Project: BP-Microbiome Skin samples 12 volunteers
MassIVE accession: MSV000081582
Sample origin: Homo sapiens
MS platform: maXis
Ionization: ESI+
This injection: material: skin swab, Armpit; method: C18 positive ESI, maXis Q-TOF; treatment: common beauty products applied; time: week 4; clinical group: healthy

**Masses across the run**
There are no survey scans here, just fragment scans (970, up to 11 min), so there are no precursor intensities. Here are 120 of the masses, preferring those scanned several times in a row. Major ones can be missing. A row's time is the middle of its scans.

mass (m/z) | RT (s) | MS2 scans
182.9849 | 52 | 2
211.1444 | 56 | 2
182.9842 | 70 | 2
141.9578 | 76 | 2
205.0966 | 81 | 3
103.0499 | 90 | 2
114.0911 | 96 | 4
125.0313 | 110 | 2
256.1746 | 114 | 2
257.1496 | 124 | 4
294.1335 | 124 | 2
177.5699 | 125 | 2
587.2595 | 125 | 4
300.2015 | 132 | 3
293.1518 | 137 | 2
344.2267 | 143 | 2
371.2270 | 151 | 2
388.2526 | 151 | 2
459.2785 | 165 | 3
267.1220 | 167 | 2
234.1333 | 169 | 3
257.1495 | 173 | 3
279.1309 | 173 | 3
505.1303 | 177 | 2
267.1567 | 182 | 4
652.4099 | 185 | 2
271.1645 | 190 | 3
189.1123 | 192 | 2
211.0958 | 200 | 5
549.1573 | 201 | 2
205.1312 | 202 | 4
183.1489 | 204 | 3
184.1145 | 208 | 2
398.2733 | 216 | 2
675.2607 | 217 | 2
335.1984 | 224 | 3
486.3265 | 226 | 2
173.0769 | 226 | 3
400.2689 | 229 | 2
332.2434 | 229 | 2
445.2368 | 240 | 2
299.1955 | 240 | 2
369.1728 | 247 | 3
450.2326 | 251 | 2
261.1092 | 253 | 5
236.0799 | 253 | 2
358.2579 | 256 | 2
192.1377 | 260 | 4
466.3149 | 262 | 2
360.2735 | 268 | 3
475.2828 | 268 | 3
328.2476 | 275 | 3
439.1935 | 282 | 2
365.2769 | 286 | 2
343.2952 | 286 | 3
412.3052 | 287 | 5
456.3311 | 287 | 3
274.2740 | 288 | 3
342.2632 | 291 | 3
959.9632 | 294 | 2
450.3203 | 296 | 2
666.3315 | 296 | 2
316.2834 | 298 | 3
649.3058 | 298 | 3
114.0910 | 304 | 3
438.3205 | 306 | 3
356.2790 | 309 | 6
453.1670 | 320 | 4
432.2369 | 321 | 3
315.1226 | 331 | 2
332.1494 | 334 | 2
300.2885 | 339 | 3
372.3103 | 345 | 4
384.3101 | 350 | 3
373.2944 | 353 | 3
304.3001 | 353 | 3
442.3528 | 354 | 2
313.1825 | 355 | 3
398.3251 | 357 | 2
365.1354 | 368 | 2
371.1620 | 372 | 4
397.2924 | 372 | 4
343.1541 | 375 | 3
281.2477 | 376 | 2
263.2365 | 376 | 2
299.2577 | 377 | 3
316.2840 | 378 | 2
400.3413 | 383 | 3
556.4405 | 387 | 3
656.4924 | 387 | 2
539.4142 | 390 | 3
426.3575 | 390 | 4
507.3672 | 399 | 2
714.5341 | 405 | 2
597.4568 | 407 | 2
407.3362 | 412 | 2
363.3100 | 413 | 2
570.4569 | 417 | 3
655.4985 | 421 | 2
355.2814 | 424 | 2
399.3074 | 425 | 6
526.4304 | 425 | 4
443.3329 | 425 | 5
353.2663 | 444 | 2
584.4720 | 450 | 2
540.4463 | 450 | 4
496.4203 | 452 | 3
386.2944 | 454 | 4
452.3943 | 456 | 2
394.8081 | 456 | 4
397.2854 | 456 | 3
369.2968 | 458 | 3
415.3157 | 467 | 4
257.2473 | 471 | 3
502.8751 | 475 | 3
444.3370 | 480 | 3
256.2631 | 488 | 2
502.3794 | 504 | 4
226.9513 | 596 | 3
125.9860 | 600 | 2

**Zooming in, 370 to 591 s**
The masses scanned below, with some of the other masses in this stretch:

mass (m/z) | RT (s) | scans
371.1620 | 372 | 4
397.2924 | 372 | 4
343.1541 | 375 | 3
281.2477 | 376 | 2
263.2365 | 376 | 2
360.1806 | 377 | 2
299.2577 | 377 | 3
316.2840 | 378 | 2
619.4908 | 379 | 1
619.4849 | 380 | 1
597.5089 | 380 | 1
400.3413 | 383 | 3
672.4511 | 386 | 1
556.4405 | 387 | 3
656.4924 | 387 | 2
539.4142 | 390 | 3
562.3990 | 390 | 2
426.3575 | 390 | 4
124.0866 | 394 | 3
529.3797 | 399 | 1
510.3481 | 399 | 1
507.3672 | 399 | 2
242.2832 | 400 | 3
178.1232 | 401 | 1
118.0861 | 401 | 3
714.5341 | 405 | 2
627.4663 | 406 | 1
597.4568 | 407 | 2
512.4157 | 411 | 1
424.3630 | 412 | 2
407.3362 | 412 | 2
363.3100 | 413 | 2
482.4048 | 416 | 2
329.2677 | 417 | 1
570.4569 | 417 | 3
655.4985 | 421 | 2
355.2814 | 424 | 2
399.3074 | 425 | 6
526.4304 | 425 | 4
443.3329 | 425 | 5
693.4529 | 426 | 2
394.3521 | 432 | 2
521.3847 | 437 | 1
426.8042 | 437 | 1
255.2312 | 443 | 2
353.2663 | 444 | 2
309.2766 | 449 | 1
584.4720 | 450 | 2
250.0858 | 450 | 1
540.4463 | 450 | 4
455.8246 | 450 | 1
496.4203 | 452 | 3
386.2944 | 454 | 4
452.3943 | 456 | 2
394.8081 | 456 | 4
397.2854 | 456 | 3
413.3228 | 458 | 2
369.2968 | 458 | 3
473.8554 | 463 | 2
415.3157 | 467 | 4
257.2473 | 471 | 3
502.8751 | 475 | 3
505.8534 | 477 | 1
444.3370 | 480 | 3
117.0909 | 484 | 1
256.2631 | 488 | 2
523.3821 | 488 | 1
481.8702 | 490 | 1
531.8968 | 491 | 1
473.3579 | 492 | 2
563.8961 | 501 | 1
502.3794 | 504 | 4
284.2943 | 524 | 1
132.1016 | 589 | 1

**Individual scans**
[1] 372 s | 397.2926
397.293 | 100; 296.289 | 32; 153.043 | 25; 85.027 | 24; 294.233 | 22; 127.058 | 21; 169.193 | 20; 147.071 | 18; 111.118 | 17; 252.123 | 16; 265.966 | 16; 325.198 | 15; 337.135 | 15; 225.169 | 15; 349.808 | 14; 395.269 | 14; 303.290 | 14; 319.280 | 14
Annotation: Ion formula probably C21H42NaO5+. This ion alone may not settle the call.

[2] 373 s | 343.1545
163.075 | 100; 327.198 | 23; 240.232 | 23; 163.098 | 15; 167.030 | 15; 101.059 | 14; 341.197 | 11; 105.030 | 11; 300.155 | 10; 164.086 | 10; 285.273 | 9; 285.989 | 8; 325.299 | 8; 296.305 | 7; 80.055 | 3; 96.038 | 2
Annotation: [M+H]+ of C20H22O5, probably Di(propylene glycol) dibenzoate, CC(COCC(C)OC(=O)c1ccccc1)OC(=O)c1ccccc1. (p = 0.83).
Annotated peaks: 163.098: C7H15O4+; 163.075: C10H11O2+; 101.059: C5H9O2+
Possible structures for C20H22O5 [M+H]+ (probability): 0.83 Di(propylene glycol) dibenzoate, CC(COCC(C)OC(=O)c1ccccc1)OC(=O)c1ccccc1; 0.17 not listed

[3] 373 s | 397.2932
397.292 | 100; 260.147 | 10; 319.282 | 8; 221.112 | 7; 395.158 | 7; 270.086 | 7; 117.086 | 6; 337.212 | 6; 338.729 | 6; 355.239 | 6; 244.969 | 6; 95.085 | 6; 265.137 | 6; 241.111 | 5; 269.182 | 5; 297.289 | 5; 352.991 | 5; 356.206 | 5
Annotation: Ion formula probably C21H42NaO5+. This ion alone may not settle the call.

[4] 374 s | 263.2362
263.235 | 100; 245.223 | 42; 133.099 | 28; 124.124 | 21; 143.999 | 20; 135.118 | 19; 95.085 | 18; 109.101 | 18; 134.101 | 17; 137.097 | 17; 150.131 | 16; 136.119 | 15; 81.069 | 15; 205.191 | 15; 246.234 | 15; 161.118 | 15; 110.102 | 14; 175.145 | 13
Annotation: Ion formula C18H31O+; adduct and structure open.

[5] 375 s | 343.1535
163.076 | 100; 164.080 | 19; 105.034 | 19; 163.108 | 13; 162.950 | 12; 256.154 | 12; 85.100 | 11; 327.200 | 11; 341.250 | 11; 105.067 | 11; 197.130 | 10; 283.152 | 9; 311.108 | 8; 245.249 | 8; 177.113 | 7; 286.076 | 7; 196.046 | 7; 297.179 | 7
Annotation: Tentatively Di(propylene glycol) dibenzoate, CC(COCC(C)OC(=O)c1ccccc1)OC(=O)c1ccccc1 (C20H22O5, [M+H]+). (p = 0.70).
Annotated peaks: 163.076: C10H11O2+; 105.034: C7H5O+; 85.100: C6H13+
Possible structures for C20H22O5 [M+H]+ (probability): 0.70 Di(propylene glycol) dibenzoate, CC(COCC(C)OC(=O)c1ccccc1)OC(=O)c1ccccc1; 0.07 2-(2-benzoyloxypropoxy)propyl benzoate, CC(COC(=O)c1ccccc1)OCC(C)OC(=O)c1ccccc1; 0.05 3-(3-benzoyloxypropoxy)propyl benzoate, O=C(OCCCOCCCOC(=O)c1ccccc1)c1ccccc1; 0.18 not listed

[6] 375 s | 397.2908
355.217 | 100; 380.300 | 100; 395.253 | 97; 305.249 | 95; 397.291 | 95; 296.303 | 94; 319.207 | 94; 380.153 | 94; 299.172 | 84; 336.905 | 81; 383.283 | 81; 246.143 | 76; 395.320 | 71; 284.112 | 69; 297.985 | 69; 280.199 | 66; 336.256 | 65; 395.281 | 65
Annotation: Ion formula probably C21H42NaO5+. This ion alone may not settle the call. Some main peaks are unassigned, so the spectrum may be mixed.

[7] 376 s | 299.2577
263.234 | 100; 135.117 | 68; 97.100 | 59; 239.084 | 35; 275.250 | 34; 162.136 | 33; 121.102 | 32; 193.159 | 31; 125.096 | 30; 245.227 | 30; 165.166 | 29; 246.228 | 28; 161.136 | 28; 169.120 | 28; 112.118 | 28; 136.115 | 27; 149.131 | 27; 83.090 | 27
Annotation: Ion formula probably C18H35O3+. Some main peaks are unassigned, so the spectrum may be mixed.

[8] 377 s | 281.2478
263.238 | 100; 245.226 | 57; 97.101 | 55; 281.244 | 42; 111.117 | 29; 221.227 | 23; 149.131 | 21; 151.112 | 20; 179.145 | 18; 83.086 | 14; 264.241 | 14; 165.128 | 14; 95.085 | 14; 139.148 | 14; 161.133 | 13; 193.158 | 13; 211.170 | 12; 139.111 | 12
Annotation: Ion formula C18H33O2+; adduct and structure open. (p = 1.00).
Annotated peaks: 281.244: precursor; 263.238: C18H31O+ loss of H2O; 245.226: C18H29+ loss of 2 H2O; 221.227: C16H29+ loss of C2H4O2; 211.170: C13H23O2+ loss of C5H10; 193.158: C13H21O+ loss of C5H12O; 165.128: C11H17O+; 151.112: C10H15O+; 149.131: C11H17+; 139.148: C10H19+; 139.111: C9H15O+; 111.117: C8H15+; 97.101: C7H13+; 95.085: C7H11+; 83.086: C6H11+

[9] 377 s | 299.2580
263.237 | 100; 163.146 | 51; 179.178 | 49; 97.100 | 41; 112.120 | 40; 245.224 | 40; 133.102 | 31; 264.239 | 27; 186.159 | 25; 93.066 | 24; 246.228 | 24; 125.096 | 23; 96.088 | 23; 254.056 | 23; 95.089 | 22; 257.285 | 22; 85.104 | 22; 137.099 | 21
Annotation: Ion formula probably C18H35O3+. Some main peaks are unassigned, so the spectrum may be mixed.

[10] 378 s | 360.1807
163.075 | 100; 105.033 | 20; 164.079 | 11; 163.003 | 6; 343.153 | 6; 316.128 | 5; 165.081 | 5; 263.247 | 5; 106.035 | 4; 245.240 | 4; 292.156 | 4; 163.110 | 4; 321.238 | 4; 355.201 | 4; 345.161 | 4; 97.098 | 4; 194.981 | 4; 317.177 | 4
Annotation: Appears at about the same time as scan 2, and the two masses fit one molecule, C20H22O5, as [M+H]+ there and [M+NH4]+ here. Tentatively Di(propylene glycol) dibenzoate, CC(COCC(C)OC(=O)c1ccccc1)OC(=O)c1ccccc1 (C20H22O5, [M+NH4]+). (p = 0.59).
Annotated peaks: 343.153: C20H23O5+ loss of NH3; 292.156: C16H22NO4+ loss of C4H4O; 163.110: C11H15O+; 163.075: C10H11O2+; 105.033: C7H5O+
Possible structures for C20H22O5 [M+NH4]+ (probability): 0.59 Di(propylene glycol) dibenzoate, CC(COCC(C)OC(=O)c1ccccc1)OC(=O)c1ccccc1; 0.14 2-(2-benzoyloxypropoxy)propyl benzoate, CC(COC(=O)c1ccccc1)OCC(C)OC(=O)c1ccccc1; 0.06 2-(1-benzoyloxypropan-2-yloxy)propyl benzoate, CC(COC(=O)c1ccccc1)OC(C)COC(=O)c1ccccc1; 0.04 3-(3-benzoyloxypropoxy)propyl benzoate, O=C(OCCCOCCCOC(=O)c1ccccc1)c1ccccc1; 0.17 not listed

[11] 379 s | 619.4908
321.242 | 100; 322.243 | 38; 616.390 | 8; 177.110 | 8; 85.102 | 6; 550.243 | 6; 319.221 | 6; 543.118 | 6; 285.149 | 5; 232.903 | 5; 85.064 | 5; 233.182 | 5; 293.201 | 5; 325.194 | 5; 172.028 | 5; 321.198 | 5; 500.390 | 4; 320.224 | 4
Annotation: Ion formula C36H68NaO6+; adduct and structure open. This ion alone may not settle the call. (p = 0.96).
Annotated peaks: 319.221: C18H32NaO3+; 85.102: C6H13+; 85.064: C5H9O+

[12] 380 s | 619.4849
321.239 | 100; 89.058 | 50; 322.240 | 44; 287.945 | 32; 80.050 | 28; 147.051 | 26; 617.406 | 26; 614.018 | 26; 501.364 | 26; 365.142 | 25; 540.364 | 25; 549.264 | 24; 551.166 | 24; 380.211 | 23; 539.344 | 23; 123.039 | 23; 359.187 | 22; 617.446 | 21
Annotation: Ion formula probably C36H68NaO6+. This ion alone may not settle the call. Some main peaks are unassigned, so the spectrum may be mixed.

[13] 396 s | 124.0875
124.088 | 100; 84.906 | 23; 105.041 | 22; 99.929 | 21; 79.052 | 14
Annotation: Ion formula probably C6H10N3+. A better scan would help confirm this.

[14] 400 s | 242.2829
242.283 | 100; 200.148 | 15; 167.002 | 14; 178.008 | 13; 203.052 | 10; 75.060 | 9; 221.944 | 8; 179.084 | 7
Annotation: Ion formula probably C16H36N+. A better scan would help confirm this.

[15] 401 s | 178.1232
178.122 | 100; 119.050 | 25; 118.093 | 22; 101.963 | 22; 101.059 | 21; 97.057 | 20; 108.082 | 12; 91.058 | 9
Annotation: Ion C11H16NO+, likely [M+H]+ of C11H15NO; structure open.

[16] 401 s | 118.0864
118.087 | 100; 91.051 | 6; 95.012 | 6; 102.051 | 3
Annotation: Ion formula probably C5H12NO2+.

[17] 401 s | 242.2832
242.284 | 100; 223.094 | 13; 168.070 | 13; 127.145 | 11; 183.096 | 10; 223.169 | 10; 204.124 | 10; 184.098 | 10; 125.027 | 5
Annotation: Ion formula probably C16H36N+. A better scan would help confirm this.

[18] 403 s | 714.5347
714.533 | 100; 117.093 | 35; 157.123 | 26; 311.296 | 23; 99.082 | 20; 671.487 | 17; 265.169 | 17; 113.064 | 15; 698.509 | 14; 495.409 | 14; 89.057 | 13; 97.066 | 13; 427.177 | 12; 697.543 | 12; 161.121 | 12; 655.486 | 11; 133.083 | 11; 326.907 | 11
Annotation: Ion formula probably C36H76NO12+. This ion alone may not settle the call.

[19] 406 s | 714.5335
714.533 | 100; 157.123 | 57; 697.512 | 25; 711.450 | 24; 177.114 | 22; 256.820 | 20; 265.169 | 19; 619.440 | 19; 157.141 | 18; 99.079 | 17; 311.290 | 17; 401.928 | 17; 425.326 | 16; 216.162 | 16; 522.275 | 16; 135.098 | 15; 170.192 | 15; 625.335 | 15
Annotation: Ion formula probably C36H76NO12+. This ion alone may not settle the call. Some main peaks are unassigned, so the spectrum may be mixed.

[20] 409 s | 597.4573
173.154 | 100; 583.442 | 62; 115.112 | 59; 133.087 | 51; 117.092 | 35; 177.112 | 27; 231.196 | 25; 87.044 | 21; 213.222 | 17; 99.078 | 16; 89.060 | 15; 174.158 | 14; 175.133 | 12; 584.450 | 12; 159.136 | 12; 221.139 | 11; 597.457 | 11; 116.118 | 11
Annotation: Ion formula probably C31H65O10+. (p = 0.59).
Annotated peaks: 597.457: precursor; 583.442: C30H63O10+ loss of CH2; 231.196: C13H27O3+; 221.139: C10H21O5+; 213.222: C14H29O+; 177.112: C8H17O4+; 175.133: C9H19O3+; 173.154: C10H21O2+; 133.087: C6H13O3+; 117.092: C6H13O2+; 115.112: C7H15O+; 89.060: C4H9O2+; 87.044: C4H7O2+
Possible structures for C31H64O10 [M+H]+ (probability): 0.13 CCCCOCC(C)OCC(C)OCC(C)OCC(C)OCC(C)OCC(C)OCC(C)OCC(C)OCC(C)O; 0.08 CCCCCCCCCCCCCOCCOCCOCCOCCOCCOCCOCCOCCOCCO; 0.07 CCCCOC(C)COC(C)COC(C)COC(C)COC(C)COC(C)COC(C)COC(C)COC(C)CO; 0.72 not listed

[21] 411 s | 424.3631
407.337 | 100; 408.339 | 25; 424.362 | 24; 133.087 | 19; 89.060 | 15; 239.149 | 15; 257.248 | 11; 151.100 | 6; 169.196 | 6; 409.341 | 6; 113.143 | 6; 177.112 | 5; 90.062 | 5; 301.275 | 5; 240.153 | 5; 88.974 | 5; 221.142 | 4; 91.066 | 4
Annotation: [M+NH4]+ of C22H46O6; probably Laureth-5, CCCCCCCCCCCCOCCOCCOCCOCCOCCO or a near isomer. (p = 0.77).
Annotated peaks: 424.362: precursor; 407.337: C22H47O6+ loss of NH3; 239.149: C10H23O6+; 169.196: C12H25+

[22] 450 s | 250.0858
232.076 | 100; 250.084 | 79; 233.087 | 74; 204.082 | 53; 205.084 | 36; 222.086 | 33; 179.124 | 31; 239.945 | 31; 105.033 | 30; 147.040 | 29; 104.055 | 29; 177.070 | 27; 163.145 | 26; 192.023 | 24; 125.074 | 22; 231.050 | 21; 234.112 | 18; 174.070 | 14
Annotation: Ion formula probably C16H12NO2+. May be an in-source fragment. Some main peaks are unassigned, so the spectrum may be mixed.

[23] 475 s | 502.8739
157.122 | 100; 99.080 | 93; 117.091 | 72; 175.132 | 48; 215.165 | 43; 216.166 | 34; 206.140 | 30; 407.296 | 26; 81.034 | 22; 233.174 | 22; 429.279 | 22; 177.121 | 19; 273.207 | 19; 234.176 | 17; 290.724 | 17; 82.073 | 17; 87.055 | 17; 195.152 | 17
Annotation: Small ions: 87.055 C3H7N2O+.

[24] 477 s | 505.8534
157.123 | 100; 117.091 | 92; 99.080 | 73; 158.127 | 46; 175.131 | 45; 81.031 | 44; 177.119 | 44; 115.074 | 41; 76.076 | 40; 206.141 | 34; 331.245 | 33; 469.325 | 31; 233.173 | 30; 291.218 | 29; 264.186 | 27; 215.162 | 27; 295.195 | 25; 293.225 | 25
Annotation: Small ions: 157.123 C9H17O2+, 76.076 C3H10NO+.

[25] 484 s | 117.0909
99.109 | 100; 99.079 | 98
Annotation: Ion formula probably C6H13O2+. May be an in-source fragment.

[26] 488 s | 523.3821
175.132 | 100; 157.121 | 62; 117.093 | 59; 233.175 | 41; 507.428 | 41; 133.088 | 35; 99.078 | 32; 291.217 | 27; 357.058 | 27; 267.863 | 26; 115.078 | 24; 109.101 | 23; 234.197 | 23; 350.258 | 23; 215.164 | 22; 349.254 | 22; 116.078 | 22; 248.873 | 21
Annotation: Ion formula probably C27H55O9+. A better scan would help confirm this. Some main peaks are unassigned, so the spectrum may be mixed.

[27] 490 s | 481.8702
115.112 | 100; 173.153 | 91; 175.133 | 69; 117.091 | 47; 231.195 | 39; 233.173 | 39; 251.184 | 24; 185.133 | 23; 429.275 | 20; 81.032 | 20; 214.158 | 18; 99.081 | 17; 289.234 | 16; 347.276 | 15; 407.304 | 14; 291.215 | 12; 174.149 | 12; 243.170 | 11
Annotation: Small ions: 99.081 C6H11O+.

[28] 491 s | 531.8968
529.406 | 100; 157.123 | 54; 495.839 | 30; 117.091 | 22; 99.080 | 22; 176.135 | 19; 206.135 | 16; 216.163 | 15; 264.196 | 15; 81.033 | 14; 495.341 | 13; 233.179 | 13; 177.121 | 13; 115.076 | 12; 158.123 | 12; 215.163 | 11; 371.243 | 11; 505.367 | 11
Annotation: Small ions: 157.123 C9H17O2+, 115.076 C6H11O2+.

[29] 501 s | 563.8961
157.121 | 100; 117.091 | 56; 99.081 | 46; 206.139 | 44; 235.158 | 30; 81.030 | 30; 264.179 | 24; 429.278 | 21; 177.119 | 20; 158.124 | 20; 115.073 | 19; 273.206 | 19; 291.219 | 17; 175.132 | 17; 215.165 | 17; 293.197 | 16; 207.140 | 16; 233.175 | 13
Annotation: No annotation.

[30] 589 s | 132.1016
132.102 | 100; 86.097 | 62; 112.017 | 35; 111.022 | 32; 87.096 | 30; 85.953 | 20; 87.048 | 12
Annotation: Ion formula C6H14NO2+; adduct and structure open. A better scan would help confirm this.

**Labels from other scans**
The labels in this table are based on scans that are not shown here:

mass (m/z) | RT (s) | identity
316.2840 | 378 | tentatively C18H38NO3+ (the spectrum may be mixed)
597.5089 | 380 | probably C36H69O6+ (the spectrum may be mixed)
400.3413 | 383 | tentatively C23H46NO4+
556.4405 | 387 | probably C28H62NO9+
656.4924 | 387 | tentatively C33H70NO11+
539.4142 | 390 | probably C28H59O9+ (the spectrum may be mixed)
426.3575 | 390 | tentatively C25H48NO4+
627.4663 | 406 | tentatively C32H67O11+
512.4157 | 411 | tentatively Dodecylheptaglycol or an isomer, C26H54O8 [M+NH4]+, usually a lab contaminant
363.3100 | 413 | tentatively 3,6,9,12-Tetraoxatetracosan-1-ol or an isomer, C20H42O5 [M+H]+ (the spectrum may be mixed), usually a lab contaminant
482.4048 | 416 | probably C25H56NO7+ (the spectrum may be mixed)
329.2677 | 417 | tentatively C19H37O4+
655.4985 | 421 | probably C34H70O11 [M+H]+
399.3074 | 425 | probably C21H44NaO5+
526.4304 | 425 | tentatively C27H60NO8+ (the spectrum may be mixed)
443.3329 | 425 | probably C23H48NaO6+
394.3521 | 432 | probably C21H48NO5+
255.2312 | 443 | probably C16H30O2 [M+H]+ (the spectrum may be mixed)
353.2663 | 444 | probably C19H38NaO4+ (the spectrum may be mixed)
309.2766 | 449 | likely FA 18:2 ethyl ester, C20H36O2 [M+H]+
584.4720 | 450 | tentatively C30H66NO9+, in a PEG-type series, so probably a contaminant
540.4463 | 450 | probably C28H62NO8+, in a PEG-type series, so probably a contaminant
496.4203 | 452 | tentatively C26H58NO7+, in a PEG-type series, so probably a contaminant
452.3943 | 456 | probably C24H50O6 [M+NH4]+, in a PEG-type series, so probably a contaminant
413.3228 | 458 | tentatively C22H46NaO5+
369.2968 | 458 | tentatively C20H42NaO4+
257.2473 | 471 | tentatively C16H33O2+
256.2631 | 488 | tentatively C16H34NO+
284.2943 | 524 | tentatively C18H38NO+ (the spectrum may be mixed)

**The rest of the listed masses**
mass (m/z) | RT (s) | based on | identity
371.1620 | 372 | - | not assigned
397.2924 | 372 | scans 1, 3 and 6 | tentatively C21H42NaO5+
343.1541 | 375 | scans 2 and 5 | likely Di(propylene glycol) dibenzoate, C20H22O5 [M+H]+, usually a lab contaminant
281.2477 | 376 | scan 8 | C18H33O2+
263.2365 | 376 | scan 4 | probably C18H31O+
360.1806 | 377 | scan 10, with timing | probably [M+NH4]+ of the molecule that gives 343.1541 (likely Di(propylene glycol) dibenzoate), usually a lab contaminant
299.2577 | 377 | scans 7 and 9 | tentatively C18H35O3+ (the spectrum may be mixed)
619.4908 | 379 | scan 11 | probably C36H68NaO6+
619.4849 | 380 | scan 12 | tentatively C36H68NaO6+ (the spectrum may be mixed)
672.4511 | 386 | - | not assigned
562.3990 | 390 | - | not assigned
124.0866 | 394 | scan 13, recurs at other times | tentatively C6H10N3+ (perhaps background, or a peak's tail)
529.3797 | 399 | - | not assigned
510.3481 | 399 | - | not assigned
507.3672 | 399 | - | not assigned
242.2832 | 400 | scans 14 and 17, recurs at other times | tentatively C16H36N+ (perhaps background, or a peak's tail)
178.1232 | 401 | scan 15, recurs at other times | probably C11H15NO [M+H]+ (perhaps background, or a peak's tail)
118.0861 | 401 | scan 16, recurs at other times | tentatively C5H12NO2+ (perhaps background, or a peak's tail)
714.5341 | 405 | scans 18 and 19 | tentatively C36H76NO12+
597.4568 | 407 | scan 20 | tentatively C31H65O10+
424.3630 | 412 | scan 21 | likely Laureth-5 or an isomer, C22H46O6 [M+NH4]+, usually a lab contaminant
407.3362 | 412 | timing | probably [M+H]+ of the molecule that gives 424.3630 (likely Laureth-5 or an isomer), usually a lab contaminant
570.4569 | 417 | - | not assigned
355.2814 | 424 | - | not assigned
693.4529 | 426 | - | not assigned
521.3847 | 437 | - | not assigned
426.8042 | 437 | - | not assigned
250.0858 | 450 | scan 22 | tentatively C16H12NO2+ (the spectrum may be mixed)
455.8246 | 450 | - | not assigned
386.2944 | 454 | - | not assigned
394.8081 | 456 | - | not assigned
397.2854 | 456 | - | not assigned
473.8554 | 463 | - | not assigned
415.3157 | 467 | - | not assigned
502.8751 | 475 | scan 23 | not assigned
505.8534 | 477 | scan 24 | not assigned
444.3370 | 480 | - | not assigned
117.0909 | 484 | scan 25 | tentatively C6H13O2+
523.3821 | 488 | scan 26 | tentatively C27H55O9+ (the spectrum may be mixed)
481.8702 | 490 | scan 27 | not assigned
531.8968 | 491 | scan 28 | not assigned
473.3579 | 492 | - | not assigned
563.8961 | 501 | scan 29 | not assigned
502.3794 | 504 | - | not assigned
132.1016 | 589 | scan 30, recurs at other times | probably C6H14NO2+ (perhaps background, or a peak's tail)

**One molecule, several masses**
- At 375 s, 2 masses probably come from one molecule, likely Di(propylene glycol) dibenzoate (C20H22O5), usually a lab contaminant: 343.1541 [M+H]+ and 360.1806 [M+NH4]+.
- At 412 s, 2 masses probably come from one molecule, likely Laureth-5 or an isomer (C22H46O6), usually a lab contaminant: 424.3630 [M+NH4]+ and 407.3362 [M+H]+.